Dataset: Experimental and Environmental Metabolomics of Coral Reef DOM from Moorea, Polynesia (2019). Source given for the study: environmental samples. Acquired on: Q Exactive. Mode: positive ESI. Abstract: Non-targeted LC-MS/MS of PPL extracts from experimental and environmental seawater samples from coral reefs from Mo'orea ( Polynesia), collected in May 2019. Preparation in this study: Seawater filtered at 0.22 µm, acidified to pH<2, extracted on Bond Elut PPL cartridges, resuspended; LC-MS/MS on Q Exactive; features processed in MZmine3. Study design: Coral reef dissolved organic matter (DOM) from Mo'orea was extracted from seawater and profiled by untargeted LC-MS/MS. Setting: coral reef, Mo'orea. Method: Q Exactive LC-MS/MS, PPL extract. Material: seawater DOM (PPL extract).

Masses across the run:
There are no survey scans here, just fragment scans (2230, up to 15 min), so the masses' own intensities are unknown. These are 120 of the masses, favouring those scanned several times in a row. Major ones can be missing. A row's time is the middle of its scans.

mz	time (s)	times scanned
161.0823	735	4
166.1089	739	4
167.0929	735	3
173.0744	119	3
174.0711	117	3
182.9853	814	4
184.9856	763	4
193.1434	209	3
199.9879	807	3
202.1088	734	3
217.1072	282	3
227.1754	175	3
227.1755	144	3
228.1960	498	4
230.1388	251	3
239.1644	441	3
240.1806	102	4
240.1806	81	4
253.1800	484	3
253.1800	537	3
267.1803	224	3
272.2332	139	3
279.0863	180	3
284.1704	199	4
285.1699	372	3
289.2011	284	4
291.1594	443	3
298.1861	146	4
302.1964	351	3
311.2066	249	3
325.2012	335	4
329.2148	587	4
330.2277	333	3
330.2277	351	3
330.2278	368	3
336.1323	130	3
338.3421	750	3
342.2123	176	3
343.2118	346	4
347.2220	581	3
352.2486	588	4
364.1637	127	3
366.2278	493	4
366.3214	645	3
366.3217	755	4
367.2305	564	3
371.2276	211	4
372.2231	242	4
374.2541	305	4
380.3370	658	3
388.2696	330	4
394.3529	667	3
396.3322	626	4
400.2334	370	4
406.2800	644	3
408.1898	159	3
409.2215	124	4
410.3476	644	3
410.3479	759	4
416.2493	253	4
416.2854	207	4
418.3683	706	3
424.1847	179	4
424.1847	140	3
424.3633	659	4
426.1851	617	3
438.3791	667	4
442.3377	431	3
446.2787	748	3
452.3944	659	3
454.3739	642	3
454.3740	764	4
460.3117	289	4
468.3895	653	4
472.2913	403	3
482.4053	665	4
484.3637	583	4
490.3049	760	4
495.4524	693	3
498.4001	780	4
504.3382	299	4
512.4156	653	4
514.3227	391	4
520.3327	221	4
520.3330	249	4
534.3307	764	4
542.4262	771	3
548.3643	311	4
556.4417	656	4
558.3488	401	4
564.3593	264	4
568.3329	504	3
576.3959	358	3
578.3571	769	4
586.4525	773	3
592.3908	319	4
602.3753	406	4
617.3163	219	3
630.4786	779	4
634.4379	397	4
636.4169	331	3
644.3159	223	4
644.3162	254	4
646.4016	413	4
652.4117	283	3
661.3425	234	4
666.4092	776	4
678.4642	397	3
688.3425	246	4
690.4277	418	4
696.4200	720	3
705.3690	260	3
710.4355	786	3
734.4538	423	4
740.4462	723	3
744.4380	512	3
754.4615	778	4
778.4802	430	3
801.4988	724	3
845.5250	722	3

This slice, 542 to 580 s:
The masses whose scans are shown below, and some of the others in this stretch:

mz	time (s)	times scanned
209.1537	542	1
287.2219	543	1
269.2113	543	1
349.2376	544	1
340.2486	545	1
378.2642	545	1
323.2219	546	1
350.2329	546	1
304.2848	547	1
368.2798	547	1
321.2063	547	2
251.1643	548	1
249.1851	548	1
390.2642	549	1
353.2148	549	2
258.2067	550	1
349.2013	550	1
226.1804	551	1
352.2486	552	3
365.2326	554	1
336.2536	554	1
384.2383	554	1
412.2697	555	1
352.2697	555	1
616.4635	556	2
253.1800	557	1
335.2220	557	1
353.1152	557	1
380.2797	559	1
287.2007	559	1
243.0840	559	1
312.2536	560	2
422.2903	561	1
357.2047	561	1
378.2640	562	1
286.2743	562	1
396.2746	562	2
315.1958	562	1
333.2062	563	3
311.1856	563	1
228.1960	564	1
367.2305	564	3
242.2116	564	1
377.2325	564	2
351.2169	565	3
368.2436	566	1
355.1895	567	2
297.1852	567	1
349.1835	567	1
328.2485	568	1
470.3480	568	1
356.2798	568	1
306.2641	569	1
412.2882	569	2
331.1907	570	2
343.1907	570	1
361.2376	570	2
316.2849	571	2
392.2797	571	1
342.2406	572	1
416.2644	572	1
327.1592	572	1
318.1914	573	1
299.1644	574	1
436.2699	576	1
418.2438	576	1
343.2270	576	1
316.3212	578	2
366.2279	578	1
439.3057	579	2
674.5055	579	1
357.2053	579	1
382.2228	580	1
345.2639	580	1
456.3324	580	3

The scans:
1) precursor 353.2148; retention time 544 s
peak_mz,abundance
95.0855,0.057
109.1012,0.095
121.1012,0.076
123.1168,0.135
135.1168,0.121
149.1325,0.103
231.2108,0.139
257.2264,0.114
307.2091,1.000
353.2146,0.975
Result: C20H33O3S+; most likely C20H32O3S as [M+H]+. No structure assigned.
Peak assignments: m/z 95.0855 C7H11+; m/z 109.1012 C8H13+; m/z 121.1012 C9H13+; m/z 123.1168 C9H15+; m/z 135.1168 C10H15+; m/z 149.1325 C11H17+; m/z 231.2108 C17H27+; m/z 257.2264 C19H29+ (CH4O3S lost); m/z 307.2091 C19H31OS+ (CH2O2 lost); m/z 353.2146 C20H33O3S+ (precursor)

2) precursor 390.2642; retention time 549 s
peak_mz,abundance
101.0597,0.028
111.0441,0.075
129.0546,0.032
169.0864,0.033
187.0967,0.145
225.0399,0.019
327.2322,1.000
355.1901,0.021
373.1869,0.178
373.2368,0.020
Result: C23H36NO4+; most likely C23H32O4 as [M+NH4]+. No structure assigned.
Peak assignments: m/z 111.0441 C6H7O2+; m/z 187.0967 C9H15O4+; m/z 327.2322 C22H31O2+ (CH5NO2 lost)

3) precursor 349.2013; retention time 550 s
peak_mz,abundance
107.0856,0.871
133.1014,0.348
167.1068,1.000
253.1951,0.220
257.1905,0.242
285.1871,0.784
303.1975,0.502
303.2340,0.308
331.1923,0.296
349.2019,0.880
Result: C20H29O5+; most likely C20H28O5 as [M+H]+. No structure assigned.
Peak assignments: m/z 107.0856 C8H11+; m/z 167.1068 C10H15O2+; m/z 253.1951 C19H25+ (CH4O5 lost); m/z 257.1905 C18H25O+ (C2H4O4 lost); m/z 349.2019 C20H29O5+ (precursor)

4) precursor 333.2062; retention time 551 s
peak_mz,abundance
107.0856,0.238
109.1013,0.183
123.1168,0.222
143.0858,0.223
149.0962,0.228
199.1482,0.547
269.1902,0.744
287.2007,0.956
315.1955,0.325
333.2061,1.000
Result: Composition C20H29O4+; not identified further.
Peak assignments: m/z 107.0856 C8H11+; m/z 109.1013 C8H13+; m/z 123.1168 C9H15+; m/z 143.0858 C11H11+; m/z 149.0962 C10H13O+; m/z 199.1482 C15H19+; m/z 269.1902 C19H25O+ (CH2O2 + H2O lost); m/z 287.2007 C19H27O2+ (CH2O2 lost); m/z 315.1955 C20H27O3+ (H2O lost); m/z 333.2061 C20H29O4+ (precursor)

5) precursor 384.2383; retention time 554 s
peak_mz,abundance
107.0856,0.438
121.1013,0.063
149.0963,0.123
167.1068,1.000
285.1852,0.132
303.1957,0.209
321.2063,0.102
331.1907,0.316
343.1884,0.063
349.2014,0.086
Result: Level 3: related to the [M+NH4]+ ion of 9-hydroxy-7-(2-hydroxypropan-2-yl)-1,4a-dimethyl-2,3,4,9,10,10a-hexahydrophenanthrene-1-carboxylic acid, CC(C)(O)c1ccc2c(c1)C(O)CC1C(C)(C(=O)O)CCCC21C, with +H2O2 (+34.0055 Da). Ion C20H34NO6+, neutral C20H30O6. The scaffold is a hypothesis.
Peak assignments: m/z 107.0856 C8H11+; m/z 121.1013 C9H13+; m/z 149.0963 C10H13O+; m/z 167.1068 C10H15O2+; m/z 285.1852 C19H25O2+; m/z 303.1957 C19H27O3+; m/z 321.2063 C19H29O4+ (CH5NO2 lost); m/z 331.1907 C20H27O4+ (2 H2O + NH3 lost)

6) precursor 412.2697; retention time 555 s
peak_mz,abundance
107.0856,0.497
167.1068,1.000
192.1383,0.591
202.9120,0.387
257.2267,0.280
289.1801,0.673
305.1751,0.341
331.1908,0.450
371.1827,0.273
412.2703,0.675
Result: Tentative composition C22H38NO6+.
Peak assignments: m/z 107.0856 C8H11+; m/z 167.1068 C10H15O2+; m/z 192.1383 C12H18NO+; m/z 257.2267 C19H29+; m/z 331.1908 C20H27O4+; m/z 412.2703 C22H38NO6+ (precursor)

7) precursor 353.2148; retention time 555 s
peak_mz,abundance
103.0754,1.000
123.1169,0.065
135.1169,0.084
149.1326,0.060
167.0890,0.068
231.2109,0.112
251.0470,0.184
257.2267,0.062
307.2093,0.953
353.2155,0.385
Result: C20H33O3S+; most likely C20H32O3S as [M+H]+. No structure assigned.
Peak assignments: m/z 103.0754 C5H11O2+; m/z 123.1169 C9H15+; m/z 135.1169 C10H15+; m/z 149.1326 C11H17+; m/z 167.0890 C10H15S+; m/z 231.2109 C17H27+; m/z 257.2267 C19H29+ (CH4O3S lost); m/z 307.2093 C19H31OS+ (CH2O2 lost); m/z 353.2155 C20H33O3S+ (precursor)

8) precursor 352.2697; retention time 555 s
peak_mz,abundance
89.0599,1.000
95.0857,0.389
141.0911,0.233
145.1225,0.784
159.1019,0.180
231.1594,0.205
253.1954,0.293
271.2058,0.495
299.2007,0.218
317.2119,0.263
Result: C17H38NO6+; most likely C17H34O6 as [M+NH4]+. No structure assigned. This scan alone may not settle the call.
Peak assignments: m/z 89.0599 C4H9O2+; m/z 95.0857 C7H11+; m/z 141.0911 C8H13O2+; m/z 145.1225 C8H17O2+; m/z 159.1019 C8H15O3+

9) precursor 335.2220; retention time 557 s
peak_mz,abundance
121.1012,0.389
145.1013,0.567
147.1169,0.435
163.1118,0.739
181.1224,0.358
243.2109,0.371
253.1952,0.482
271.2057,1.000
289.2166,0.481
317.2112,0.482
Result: Composition C20H31O4+; not identified further.
Peak assignments: m/z 121.1012 C9H13+; m/z 145.1013 C11H13+; m/z 147.1169 C11H15+; m/z 163.1118 C11H15O+; m/z 181.1224 C11H17O2+; m/z 243.2109 C18H27+ (C2H4O4 lost); m/z 253.1952 C19H25+; m/z 271.2057 C19H27O+ (CH2O2 + H2O lost); m/z 289.2166 C19H29O2+ (CH2O2 lost); m/z 317.2112 C20H29O3+ (H2O lost)

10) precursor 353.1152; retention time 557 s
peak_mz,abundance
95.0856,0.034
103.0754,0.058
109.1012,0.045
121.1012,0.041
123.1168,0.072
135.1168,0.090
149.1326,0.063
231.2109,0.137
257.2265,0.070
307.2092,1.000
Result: Tentative composition C17H22O6P+. This scan alone may not settle the call. Much of the strong signal is not assigned to this ion.

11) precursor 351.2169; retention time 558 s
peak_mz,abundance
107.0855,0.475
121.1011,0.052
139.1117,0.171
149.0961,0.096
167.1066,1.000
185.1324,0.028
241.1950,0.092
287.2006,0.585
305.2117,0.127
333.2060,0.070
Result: Composition C20H31O5+; not identified further.
Peak assignments: m/z 107.0855 C8H11+; m/z 121.1011 C9H13+; m/z 139.1117 C9H15O+; m/z 149.0961 C10H13O+; m/z 167.1066 C10H15O2+; m/z 241.1950 C18H25+; m/z 287.2006 C19H27O2+ (CH2O2 + H2O lost); m/z 305.2117 C19H29O3+ (CH2O2 lost); m/z 333.2060 C20H29O4+ (H2O lost)

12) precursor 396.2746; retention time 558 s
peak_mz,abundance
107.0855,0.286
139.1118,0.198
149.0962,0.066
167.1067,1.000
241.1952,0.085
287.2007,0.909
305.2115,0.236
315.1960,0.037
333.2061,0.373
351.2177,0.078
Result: Composition C22H38NO5+; not identified further.
Peak assignments: m/z 107.0855 C8H11+; m/z 139.1118 C9H15O+; m/z 149.0962 C10H13O+; m/z 167.1067 C10H15O2+; m/z 287.2007 C19H27O2+; m/z 305.2115 C19H29O3+ (C3H9NO2 lost); m/z 333.2061 C20H29O4+; m/z 351.2177 C20H31O5+ (C2H7N lost)

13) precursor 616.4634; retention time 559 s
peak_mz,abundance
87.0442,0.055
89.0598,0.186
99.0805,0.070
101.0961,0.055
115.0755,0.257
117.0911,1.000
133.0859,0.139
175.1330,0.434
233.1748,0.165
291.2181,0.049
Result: [M+NH4]+ of C30H62O11: PPG (10), CC(O)COC(C)COC(C)COC(C)COC(C)COC(C)COC(C)COC(C)COC(C)COC(C)CO, or an isomer much like it. Likely class: Organooxygen compounds.
Peak assignments: m/z 87.0442 C4H7O2+; m/z 89.0598 C4H9O2+; m/z 99.0805 C6H11O+; m/z 101.0961 C6H13O+; m/z 115.0755 C6H11O2+; m/z 117.0911 C6H13O2+; m/z 175.1330 C9H19O3+; m/z 233.1748 C12H25O4+
Possible structures for C30H62O11 [M+NH4]+ (probability): 0.47 PPG (10), CC(O)COC(C)COC(C)COC(C)COC(C)COC(C)COC(C)COC(C)COC(C)COC(C)CO; 0.10 CC(O)COC(C)COC(C)COC(C)COC(C)COCC(C)OCC(C)OCC(C)OCC(C)OCC(C)O; 0.43 none of these

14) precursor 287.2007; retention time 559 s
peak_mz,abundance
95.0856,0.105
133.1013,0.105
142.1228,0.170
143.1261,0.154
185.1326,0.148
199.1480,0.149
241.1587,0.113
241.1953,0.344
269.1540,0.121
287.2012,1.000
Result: Composition C19H27O2+; not identified further.
Peak assignments: m/z 95.0856 C7H11+; m/z 185.1326 C14H17+; m/z 199.1480 C15H19+ (C4H8O2 lost); m/z 241.1587 C17H21O+ (C2H6O lost); m/z 241.1953 C18H25+ (CH2O2 lost); m/z 287.2012 C19H27O2+ (precursor)

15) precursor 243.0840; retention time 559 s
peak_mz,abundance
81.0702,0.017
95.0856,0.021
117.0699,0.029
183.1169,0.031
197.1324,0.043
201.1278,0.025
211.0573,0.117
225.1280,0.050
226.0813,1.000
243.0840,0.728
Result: C15H15OS+; most likely C15H14OS as [M+H]+. No structure assigned.
Peak assignments: m/z 211.0573 C14H11S+ (CH4O lost); m/z 226.0813 C15H14S+•; m/z 243.0840 C15H15OS+ (precursor)
Possible structures for C15H14OS [M+H]+ (probability): 0.10 9,9-dimethylthioxanthene 10-oxide, CC1(C)c2ccccc2S(=O)c2ccccc21; 0.07 2,7-dimethyl-9H-thioxanthene 10-oxide, Cc1ccc2c(c1)Cc1cc(C)ccc1S2=O; 0.04 2-ethyl-8-methyldibenzothiophene 5-oxide, CCc1ccc2c(c1)-c1cc(C)ccc1S2=O; 0.04 1,2-dimethyl-9H-thioxanthene 10-oxide, Cc1ccc2c(c1C)Cc1ccccc1S2=O; 0.75 none of these

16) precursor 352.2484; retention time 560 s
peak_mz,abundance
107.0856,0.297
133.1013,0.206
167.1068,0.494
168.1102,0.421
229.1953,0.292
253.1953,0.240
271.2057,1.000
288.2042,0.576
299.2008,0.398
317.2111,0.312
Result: C20H34NO4+; most likely C20H30O4 as [M+NH4]+. No structure assigned.
Peak assignments: m/z 107.0856 C8H11+; m/z 167.1068 C10H15O2+; m/z 229.1953 C17H25+; m/z 253.1953 C19H25+; m/z 271.2057 C19H27O+; m/z 299.2008 C20H27O2+ (2 H2O + NH3 lost); m/z 317.2111 C20H29O3+ (H2O + NH3 lost)

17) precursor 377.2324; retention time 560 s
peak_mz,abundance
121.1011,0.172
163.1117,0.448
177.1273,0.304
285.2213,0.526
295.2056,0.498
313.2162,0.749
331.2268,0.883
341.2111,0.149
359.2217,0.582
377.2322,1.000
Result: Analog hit: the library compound | C=CC1(C)CC(O)C2(CCC3C(C)(C(=O)O)CCCC3(C)C2=O)C1 | [M+H]+ | delta +42.0106 | +C2H2O. Formula C22H32O5, [M+H]+. The formula is firmer than the structure.
Peak assignments: m/z 121.1011 C9H13+; m/z 163.1117 C11H15O+; m/z 177.1273 C12H17O+; m/z 285.2213 C20H29O+ (C2H4O4 lost); m/z 295.2056 C21H27O+; m/z 313.2162 C21H29O2+ (CH2O2 + H2O lost); m/z 331.2268 C21H31O3+ (CH2O2 lost); m/z 341.2111 C22H29O3+ (2 H2O lost); m/z 359.2217 C22H31O4+ (H2O lost); m/z 377.2322 C22H33O5+ (precursor)

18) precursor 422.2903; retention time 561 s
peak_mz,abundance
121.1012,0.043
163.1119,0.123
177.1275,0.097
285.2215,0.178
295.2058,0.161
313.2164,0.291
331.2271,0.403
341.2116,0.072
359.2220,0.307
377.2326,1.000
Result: Tentative composition C24H40NO5+.
Peak assignments: m/z 121.1012 C9H13+; m/z 163.1119 C11H15O+; m/z 177.1275 C12H17O+; m/z 285.2215 C20H29O+; m/z 295.2058 C21H27O+; m/z 313.2164 C21H29O2+; m/z 331.2271 C21H31O3+ (C3H9NO2 lost); m/z 341.2116 C22H29O3+; m/z 359.2220 C22H31O4+; m/z 377.2326 C22H33O5+ (C2H7N lost)

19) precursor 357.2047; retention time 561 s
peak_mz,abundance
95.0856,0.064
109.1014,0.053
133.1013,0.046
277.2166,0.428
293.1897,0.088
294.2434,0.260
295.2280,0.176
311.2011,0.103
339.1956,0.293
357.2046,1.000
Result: Tentative composition C20H30NaO4+. This ion alone may not settle the call.

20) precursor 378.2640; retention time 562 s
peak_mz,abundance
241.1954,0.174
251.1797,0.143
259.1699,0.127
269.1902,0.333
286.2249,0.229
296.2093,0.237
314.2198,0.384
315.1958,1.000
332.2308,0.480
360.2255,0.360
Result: Composition C22H36NO4+; not identified further.
Peak assignments: m/z 241.1954 C18H25+; m/z 251.1797 C19H23+; m/z 259.1699 C17H23O2+; m/z 269.1902 C19H25O+; m/z 315.1958 C20H27O3+

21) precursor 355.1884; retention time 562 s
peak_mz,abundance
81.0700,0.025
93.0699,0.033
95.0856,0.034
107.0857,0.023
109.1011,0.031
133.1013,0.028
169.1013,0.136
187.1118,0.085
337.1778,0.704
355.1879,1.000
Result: C20H28NaO4+; most likely C20H28O4 as [M+Na]+. No structure assigned.
Peak assignments: m/z 93.0699 C7H9+; m/z 95.0856 C7H11+; m/z 109.1011 C8H13+; m/z 169.1013 C13H13+; m/z 187.1118 C13H15O+; m/z 337.1778 C20H26NaO3+ (H2O lost); m/z 355.1879 C20H28NaO4+ (precursor)
Possible structures for C20H28O4 [M+Na]+ (probability): 0.15 CC(C)(O)c1ccc2c(c1)C(O)CC1C(C)(C(=O)O)CCCC21C; 0.85 none of these

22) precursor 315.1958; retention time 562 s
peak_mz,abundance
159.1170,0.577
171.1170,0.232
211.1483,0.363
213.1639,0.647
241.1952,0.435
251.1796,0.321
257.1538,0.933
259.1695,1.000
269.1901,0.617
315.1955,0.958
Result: Composition C20H27O3+; not identified further.
Peak assignments: m/z 159.1170 C12H15+; m/z 171.1170 C13H15+; m/z 211.1483 C16H19+; m/z 213.1639 C16H21+; m/z 241.1952 C18H25+ (C2H2O3 lost); m/z 251.1796 C19H23+ (CH2O2 + H2O lost); m/z 257.1538 C17H21O2+ (C3H6O lost); m/z 259.1695 C17H23O2+ (C3H4O lost); m/z 269.1901 C19H25O+ (CH2O2 lost); m/z 315.1955 C20H27O3+ (precursor)

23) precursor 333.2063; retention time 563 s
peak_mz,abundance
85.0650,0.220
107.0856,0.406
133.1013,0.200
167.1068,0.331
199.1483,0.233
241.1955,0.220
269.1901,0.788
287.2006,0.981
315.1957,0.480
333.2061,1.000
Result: Composition C20H29O4+; not identified further.
Peak assignments: m/z 85.0650 C5H9O+; m/z 107.0856 C8H11+; m/z 167.1068 C10H15O2+; m/z 199.1483 C15H19+; m/z 241.1955 C18H25+ (C2H4O4 lost); m/z 269.1901 C19H25O+ (CH2O2 + H2O lost); m/z 287.2006 C19H27O2+ (CH2O2 lost); m/z 315.1957 C20H27O3+ (H2O lost); m/z 333.2061 C20H29O4+ (precursor)

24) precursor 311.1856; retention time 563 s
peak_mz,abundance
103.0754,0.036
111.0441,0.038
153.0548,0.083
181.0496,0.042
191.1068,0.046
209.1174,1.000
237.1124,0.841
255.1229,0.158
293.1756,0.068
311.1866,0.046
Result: C17H27O5+; most likely C17H26O5 as [M+H]+. No structure assigned.
Peak assignments: m/z 153.0548 C8H9O3+; m/z 181.0496 C9H9O4+; m/z 191.1068 C12H15O2+; m/z 209.1174 C12H17O3+; m/z 237.1124 C13H17O4+ (C4H10O lost); m/z 255.1229 C13H19O5+ (C4H8 lost); m/z 293.1756 C17H25O4+ (H2O lost); m/z 311.1866 C17H27O5+ (precursor)

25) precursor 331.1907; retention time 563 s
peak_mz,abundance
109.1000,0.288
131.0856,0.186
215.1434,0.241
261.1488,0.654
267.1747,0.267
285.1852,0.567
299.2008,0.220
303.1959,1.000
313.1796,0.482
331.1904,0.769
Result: Composition C20H27O4+; not identified further.
Peak assignments: m/z 131.0856 C10H11+; m/z 215.1434 C15H19O+; m/z 261.1488 C16H21O3+ (C4H6O lost); m/z 267.1747 C19H23O+ (CH2O2 + H2O lost); m/z 285.1852 C19H25O2+ (CH2O2 lost); m/z 303.1959 C19H27O3+ (CO lost); m/z 313.1796 C20H25O3+ (H2O lost); m/z 331.1904 C20H27O4+ (precursor)

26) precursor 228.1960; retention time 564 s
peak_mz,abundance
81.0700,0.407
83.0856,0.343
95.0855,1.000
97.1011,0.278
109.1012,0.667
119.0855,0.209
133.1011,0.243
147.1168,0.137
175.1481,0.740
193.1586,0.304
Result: Composition C13H26NO2+; not identified further. Likely class: Fatty Acyls.
Peak assignments: m/z 81.0700 C6H9+; m/z 83.0856 C6H11+; m/z 95.0855 C7H11+; m/z 97.1011 C7H13+; m/z 109.1012 C8H13+; m/z 119.0855 C9H11+; m/z 147.1168 C11H15+; m/z 175.1481 C13H19+ (2 H2O + NH3 lost); m/z 193.1586 C13H21O+ (H2O + NH3 lost)

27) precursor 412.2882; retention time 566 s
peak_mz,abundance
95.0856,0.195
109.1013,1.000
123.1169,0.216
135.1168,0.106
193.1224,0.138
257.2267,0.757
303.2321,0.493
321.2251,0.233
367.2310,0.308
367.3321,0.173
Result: Composition C23H42NO3S+; not identified further.
Peak assignments: m/z 95.0856 C7H11+; m/z 109.1013 C8H13+; m/z 123.1169 C9H15+; m/z 135.1168 C10H15+; m/z 193.1224 C12H17O2+; m/z 257.2267 C19H29+; m/z 303.2321 C20H31O2+; m/z 321.2251 C20H33OS+ (C3H9NO2 lost); m/z 367.2310 C21H35O3S+ (C2H7N lost)

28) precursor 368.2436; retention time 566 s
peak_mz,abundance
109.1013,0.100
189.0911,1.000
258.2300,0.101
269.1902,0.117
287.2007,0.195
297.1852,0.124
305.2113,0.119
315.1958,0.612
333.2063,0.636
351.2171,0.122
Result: C20H34NO5+; most likely C20H30O5 as [M+NH4]+. No structure assigned.
Peak assignments: m/z 109.1013 C8H13+; m/z 189.0911 C12H13O2+; m/z 269.1902 C19H25O+; m/z 287.2007 C19H27O2+; m/z 297.1852 C20H25O2+; m/z 305.2113 C19H29O3+ (CH5NO2 lost); m/z 315.1958 C20H27O3+ (2 H2O + NH3 lost); m/z 333.2063 C20H29O4+ (H2O + NH3 lost); m/z 351.2171 C20H31O5+ (NH3 lost)

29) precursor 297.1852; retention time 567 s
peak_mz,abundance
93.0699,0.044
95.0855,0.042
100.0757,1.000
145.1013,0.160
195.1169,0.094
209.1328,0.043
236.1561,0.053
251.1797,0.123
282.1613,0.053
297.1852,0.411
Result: Tentative composition C20H25O2+. Much of the strong signal is not assigned to this ion.

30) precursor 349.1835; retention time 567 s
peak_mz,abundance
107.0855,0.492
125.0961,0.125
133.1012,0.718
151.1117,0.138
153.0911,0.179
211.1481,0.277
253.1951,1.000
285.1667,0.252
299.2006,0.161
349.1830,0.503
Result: Precursor loses CH2O2 + H2O to 285.1667. Tentative formulas, best first: C20H29O3S+, score 0.62. If C20H29O3S+: assigned product ions: 299.2006 C20H27O2+, 285.1667 C19H25S+, 253.1951 C19H25+, 211.1481 C16H19+, 153.0911 C9H13O2+, 151.1117 C10H15O+, 125.0961 C8H13O+, 107.0855 C8H11+. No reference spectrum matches.

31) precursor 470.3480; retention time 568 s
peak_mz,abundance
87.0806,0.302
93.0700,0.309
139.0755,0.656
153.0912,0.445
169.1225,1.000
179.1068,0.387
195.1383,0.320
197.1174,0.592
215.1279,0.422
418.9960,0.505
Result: Tentative composition C26H48NO6+.
Peak assignments: m/z 87.0806 C5H11O+; m/z 93.0700 C7H9+; m/z 139.0755 C8H11O2+; m/z 153.0912 C9H13O2+; m/z 169.1225 C10H17O2+; m/z 179.1068 C11H15O2+; m/z 195.1383 C12H19O2+; m/z 197.1174 C11H17O3+; m/z 215.1279 C11H19O4+

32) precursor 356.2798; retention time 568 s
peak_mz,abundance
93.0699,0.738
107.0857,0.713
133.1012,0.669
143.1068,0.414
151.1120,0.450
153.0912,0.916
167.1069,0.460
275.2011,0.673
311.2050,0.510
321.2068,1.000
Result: C20H38NO4+; most likely C20H34O4 as [M+NH4]+. No structure assigned. Likely class: Prenol lipids.
Peak assignments: m/z 93.0699 C7H9+; m/z 107.0857 C8H11+; m/z 143.1068 C8H15O2+; m/z 151.1120 C10H15O+; m/z 153.0912 C9H13O2+; m/z 167.1069 C10H15O2+; m/z 275.2011 C18H27O2+

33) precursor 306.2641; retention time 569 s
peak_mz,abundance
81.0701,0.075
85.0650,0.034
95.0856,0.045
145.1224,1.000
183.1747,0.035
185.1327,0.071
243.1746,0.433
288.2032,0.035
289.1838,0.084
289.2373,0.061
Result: Tentative composition C16H36NO4+.
Peak assignments: m/z 81.0701 C6H9+; m/z 95.0856 C7H11+; m/z 145.1224 C8H17O2+; m/z 289.2373 C16H33O4+ (NH3 lost)

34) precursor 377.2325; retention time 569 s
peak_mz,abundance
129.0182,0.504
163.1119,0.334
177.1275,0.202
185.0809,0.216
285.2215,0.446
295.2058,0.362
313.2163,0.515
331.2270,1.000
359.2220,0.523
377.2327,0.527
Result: C22H33O5+; most likely C22H32O5 as [M+H]+. No structure assigned.
Peak assignments: m/z 129.0182 C5H5O4+; m/z 163.1119 C11H15O+; m/z 177.1275 C12H17O+; m/z 185.0809 C9H13O4+; m/z 285.2215 C20H29O+ (C2H4O4 lost); m/z 295.2058 C21H27O+; m/z 313.2163 C21H29O2+ (CH2O2 + H2O lost); m/z 331.2270 C21H31O3+ (CH2O2 lost); m/z 359.2220 C22H31O4+ (H2O lost); m/z 377.2327 C22H33O5+ (precursor)

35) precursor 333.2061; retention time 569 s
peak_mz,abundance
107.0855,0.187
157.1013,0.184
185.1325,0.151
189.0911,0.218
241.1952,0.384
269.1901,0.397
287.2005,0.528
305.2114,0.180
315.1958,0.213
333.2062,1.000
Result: Composition C20H29O4+; not identified further.
Peak assignments: m/z 107.0855 C8H11+; m/z 157.1013 C12H13+; m/z 185.1325 C14H17+; m/z 189.0911 C12H13O2+; m/z 241.1952 C18H25+ (C2H4O4 lost); m/z 269.1901 C19H25O+ (CH2O2 + H2O lost); m/z 287.2005 C19H27O2+ (CH2O2 lost); m/z 305.2114 C19H29O3+ (CO lost); m/z 315.1958 C20H27O3+ (H2O lost); m/z 333.2062 C20H29O4+ (precursor)

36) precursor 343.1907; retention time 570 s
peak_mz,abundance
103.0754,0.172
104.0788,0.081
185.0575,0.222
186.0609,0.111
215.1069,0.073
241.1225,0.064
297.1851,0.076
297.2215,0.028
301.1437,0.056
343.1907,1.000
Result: C21H27O4+; most likely C21H26O4 as [M+H]+. No structure assigned.

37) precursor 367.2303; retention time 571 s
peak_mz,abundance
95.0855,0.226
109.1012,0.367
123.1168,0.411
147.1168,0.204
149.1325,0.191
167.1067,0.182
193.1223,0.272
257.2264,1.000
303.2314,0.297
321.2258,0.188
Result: [M+H]+ of C21H34O3S; a weak lead is CS(=O)CC1CC23CCC1CC2C1(C)CCCC(C)(C(=O)O)C1CC3 or something close to it. Likely class: Prenol lipids.
Peak assignments: m/z 95.0855 C7H11+; m/z 109.1012 C8H13+; m/z 123.1168 C9H15+; m/z 147.1168 C11H15+; m/z 149.1325 C11H17+; m/z 167.1067 C10H15O2+; m/z 193.1223 C12H17O2+; m/z 257.2264 C19H29+; m/z 303.2314 C20H31O2+ (CH4OS lost); m/z 321.2258 C20H33OS+ (CH2O2 lost)
Possible structures for C21H34O3S [M+H]+ (probability): 0.26 CS(=O)CC1CC23CCC1CC2C1(C)CCCC(C)(C(=O)O)C1CC3; 0.04 C=CC1(C)CC=C2C(CCC3C(C)(COS(C)(=O)=O)CCCC23C)C1; 0.70 none of these

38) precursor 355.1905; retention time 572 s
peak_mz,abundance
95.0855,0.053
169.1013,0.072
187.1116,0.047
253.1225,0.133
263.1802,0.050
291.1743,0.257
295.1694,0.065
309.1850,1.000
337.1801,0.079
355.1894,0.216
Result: Composition C22H27O4+; not identified further.
Peak assignments: m/z 95.0855 C7H11+; m/z 169.1013 C13H13+; m/z 187.1116 C13H15O+; m/z 253.1225 C17H17O2+; m/z 263.1802 C20H23+ (C2H4O4 lost); m/z 291.1743 C21H23O+ (CH2O2 + H2O lost); m/z 295.1694 C20H23O2+ (C2H4O2 lost); m/z 309.1850 C21H25O2+ (CH2O2 lost); m/z 337.1801 C22H25O3+ (H2O lost); m/z 355.1894 C22H27O4+ (precursor)

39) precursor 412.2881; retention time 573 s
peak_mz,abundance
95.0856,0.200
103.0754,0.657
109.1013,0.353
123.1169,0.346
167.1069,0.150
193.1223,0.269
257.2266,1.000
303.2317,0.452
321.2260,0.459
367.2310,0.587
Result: Composition C23H42NO3S+; not identified further.
Peak assignments: m/z 95.0856 C7H11+; m/z 103.0754 C5H11O2+; m/z 109.1013 C8H13+; m/z 123.1169 C9H15+; m/z 167.1069 C10H15O2+; m/z 193.1223 C12H17O2+; m/z 257.2266 C19H29+; m/z 303.2317 C20H31O2+; m/z 367.2310 C21H35O3S+ (C2H7N lost)

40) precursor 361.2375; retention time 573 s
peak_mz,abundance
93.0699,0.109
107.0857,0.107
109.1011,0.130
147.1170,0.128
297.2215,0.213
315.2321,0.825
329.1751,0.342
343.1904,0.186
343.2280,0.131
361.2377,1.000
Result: C22H33O4+; most likely C22H32O4 as [M+H]+. No structure assigned.
Peak assignments: m/z 93.0699 C7H9+; m/z 107.0857 C8H11+; m/z 109.1011 C8H13+; m/z 147.1170 C11H15+; m/z 297.2215 C21H29O+ (CH2O2 + H2O lost); m/z 315.2321 C21H31O2+ (CH2O2 lost); m/z 343.2280 C22H31O3+ (H2O lost); m/z 361.2377 C22H33O4+ (precursor)
Possible structures for C22H32O4 [M+H]+ (probability): 0.42 CC(C(=O)O)C1CCC2C3CCC4CC5CCC4(C)C3(O5)C(=O)CC12C; 0.07 CC(C(=O)O)C1CCC2C3CCC4CC(=O)CCC4(C)C3C(=O)CC12C; 0.03 C=CC1(C)CC2=CCC3C(C)(C(=O)O)CCCC3(C)C2CC1OC(C)=O; 0.03 C=C1OCCC12CCC1(O2)C(C)CC(C)C2C3(C)CCCC21COC3=O; 0.45 none of these

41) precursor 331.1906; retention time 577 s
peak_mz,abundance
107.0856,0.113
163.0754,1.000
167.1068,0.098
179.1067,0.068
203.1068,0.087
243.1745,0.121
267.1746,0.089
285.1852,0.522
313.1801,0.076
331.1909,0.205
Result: Composition C20H27O4+; not identified further.
Peak assignments: m/z 107.0856 C8H11+; m/z 163.0754 C10H11O2+; m/z 167.1068 C10H15O2+; m/z 179.1067 C11H15O2+; m/z 203.1068 C13H15O2+; m/z 243.1745 C17H23O+ (C3H4O3 lost); m/z 267.1746 C19H23O+ (CH2O2 + H2O lost); m/z 285.1852 C19H25O2+ (CH2O2 lost); m/z 313.1801 C20H25O3+ (H2O lost); m/z 331.1909 C20H27O4+ (precursor)

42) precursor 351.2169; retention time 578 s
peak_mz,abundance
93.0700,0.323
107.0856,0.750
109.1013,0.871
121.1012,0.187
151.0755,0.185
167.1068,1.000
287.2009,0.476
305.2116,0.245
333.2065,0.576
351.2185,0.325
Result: C20H31O5+; most likely C20H30O5 as [M+H]+. No structure assigned.
Peak assignments: m/z 93.0700 C7H9+; m/z 107.0856 C8H11+; m/z 109.1013 C8H13+; m/z 121.1012 C9H13+; m/z 151.0755 C9H11O2+; m/z 167.1068 C10H15O2+; m/z 287.2009 C19H27O2+ (CH2O2 + H2O lost); m/z 305.2116 C19H29O3+ (CH2O2 lost); m/z 333.2065 C20H29O4+ (H2O lost); m/z 351.2185 C20H31O5+ (precursor)

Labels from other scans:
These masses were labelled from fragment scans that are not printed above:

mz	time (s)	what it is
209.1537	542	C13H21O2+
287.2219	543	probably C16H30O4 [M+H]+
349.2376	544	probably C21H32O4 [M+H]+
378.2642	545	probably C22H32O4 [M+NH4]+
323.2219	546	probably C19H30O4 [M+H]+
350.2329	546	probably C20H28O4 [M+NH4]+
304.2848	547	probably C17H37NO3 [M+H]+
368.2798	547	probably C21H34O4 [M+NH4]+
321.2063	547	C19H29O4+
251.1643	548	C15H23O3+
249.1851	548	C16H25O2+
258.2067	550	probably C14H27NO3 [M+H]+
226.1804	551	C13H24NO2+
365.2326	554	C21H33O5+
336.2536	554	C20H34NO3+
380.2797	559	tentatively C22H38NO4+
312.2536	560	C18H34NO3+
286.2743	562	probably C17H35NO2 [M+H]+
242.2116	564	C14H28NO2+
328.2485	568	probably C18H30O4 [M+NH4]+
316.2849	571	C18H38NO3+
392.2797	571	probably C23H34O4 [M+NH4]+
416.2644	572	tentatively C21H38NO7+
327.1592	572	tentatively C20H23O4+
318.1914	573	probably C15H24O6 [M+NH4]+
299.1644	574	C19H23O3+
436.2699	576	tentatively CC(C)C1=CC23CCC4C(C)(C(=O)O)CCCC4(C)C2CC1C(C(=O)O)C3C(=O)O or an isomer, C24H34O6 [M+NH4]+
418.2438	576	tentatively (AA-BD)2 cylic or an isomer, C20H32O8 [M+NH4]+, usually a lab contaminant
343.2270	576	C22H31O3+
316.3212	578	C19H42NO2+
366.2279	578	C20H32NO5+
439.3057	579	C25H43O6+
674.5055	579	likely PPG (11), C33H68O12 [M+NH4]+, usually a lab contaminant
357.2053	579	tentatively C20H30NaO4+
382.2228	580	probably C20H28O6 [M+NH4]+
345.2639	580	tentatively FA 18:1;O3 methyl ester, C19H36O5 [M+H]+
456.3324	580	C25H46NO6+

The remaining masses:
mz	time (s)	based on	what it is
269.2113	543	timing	probably [M+H-H2O]+ of the molecule that gives 287.2219 (C16H30O4)
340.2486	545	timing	probably [M+NH4]+ of the molecule that gives 323.2219 (C19H30O4)
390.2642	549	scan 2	probably C23H32O4 [M+NH4]+
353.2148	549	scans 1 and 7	probably C20H32O3S [M+H]+
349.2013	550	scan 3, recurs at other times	probably C20H28O5 [M+H]+ (perhaps background, or a peak's tail)
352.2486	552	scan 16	probably C20H30O4 [M+NH4]+
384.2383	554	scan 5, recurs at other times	probably C20H30O6 [M+NH4]+ (perhaps background, or a peak's tail)
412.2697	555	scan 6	tentatively C22H38NO6+
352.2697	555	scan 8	probably C17H34O6 [M+NH4]+
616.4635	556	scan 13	PPG (10) or an isomer, C30H62O11 [M+NH4]+, usually a lab contaminant
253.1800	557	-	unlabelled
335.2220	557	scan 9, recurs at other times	C20H31O4+ (perhaps background, or a peak's tail)
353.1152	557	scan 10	tentatively C17H22O6P+ (the spectrum may be mixed)
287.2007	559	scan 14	C19H27O2+
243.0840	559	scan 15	probably C15H14OS [M+H]+
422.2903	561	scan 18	tentatively C24H40NO5+
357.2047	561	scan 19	tentatively C20H30NaO4+
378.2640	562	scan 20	C22H36NO4+
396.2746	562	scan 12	C22H38NO5+
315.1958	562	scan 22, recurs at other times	C20H27O3+ (perhaps background, or a peak's tail)
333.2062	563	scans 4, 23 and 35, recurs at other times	C20H29O4+ (perhaps background, or a peak's tail)
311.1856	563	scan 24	probably C17H26O5 [M+H]+
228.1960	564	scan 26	C13H26NO2+
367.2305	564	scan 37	tentatively CS(=O)CC1CC23CCC1CC2C1(C)CCCC(C)(C(=O)O)C1CC3 or an isomer, C21H34O3S [M+H]+
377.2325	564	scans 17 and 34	probably C22H32O5 [M+H]+
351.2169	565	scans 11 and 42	probably C20H30O5 [M+H]+
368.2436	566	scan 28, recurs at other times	probably C20H30O5 [M+NH4]+ (perhaps background, or a peak's tail)
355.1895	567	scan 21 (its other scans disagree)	probably C20H28O4 [M+Na]+
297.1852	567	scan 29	tentatively C20H25O2+ (the spectrum may be mixed)
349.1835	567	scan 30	unlabelled
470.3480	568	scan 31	tentatively C26H48NO6+
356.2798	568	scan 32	probably C20H34O4 [M+NH4]+
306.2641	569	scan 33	tentatively C16H36NO4+
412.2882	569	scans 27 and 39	C23H42NO3S+
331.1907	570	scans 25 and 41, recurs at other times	C20H27O4+ (perhaps background, or a peak's tail)
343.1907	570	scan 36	probably C21H26O4 [M+H]+
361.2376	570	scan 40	probably C22H32O4 [M+H]+
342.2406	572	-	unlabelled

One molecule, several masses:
- At 543 s, 2 masses probably come from one molecule, C16H30O4: 287.2219 [M+H]+ and 269.2113 [M+H-H2O]+.
- At 546 s, 2 masses probably come from one molecule, C19H30O4: 323.2219 [M+H]+ and 340.2486 [M+NH4]+.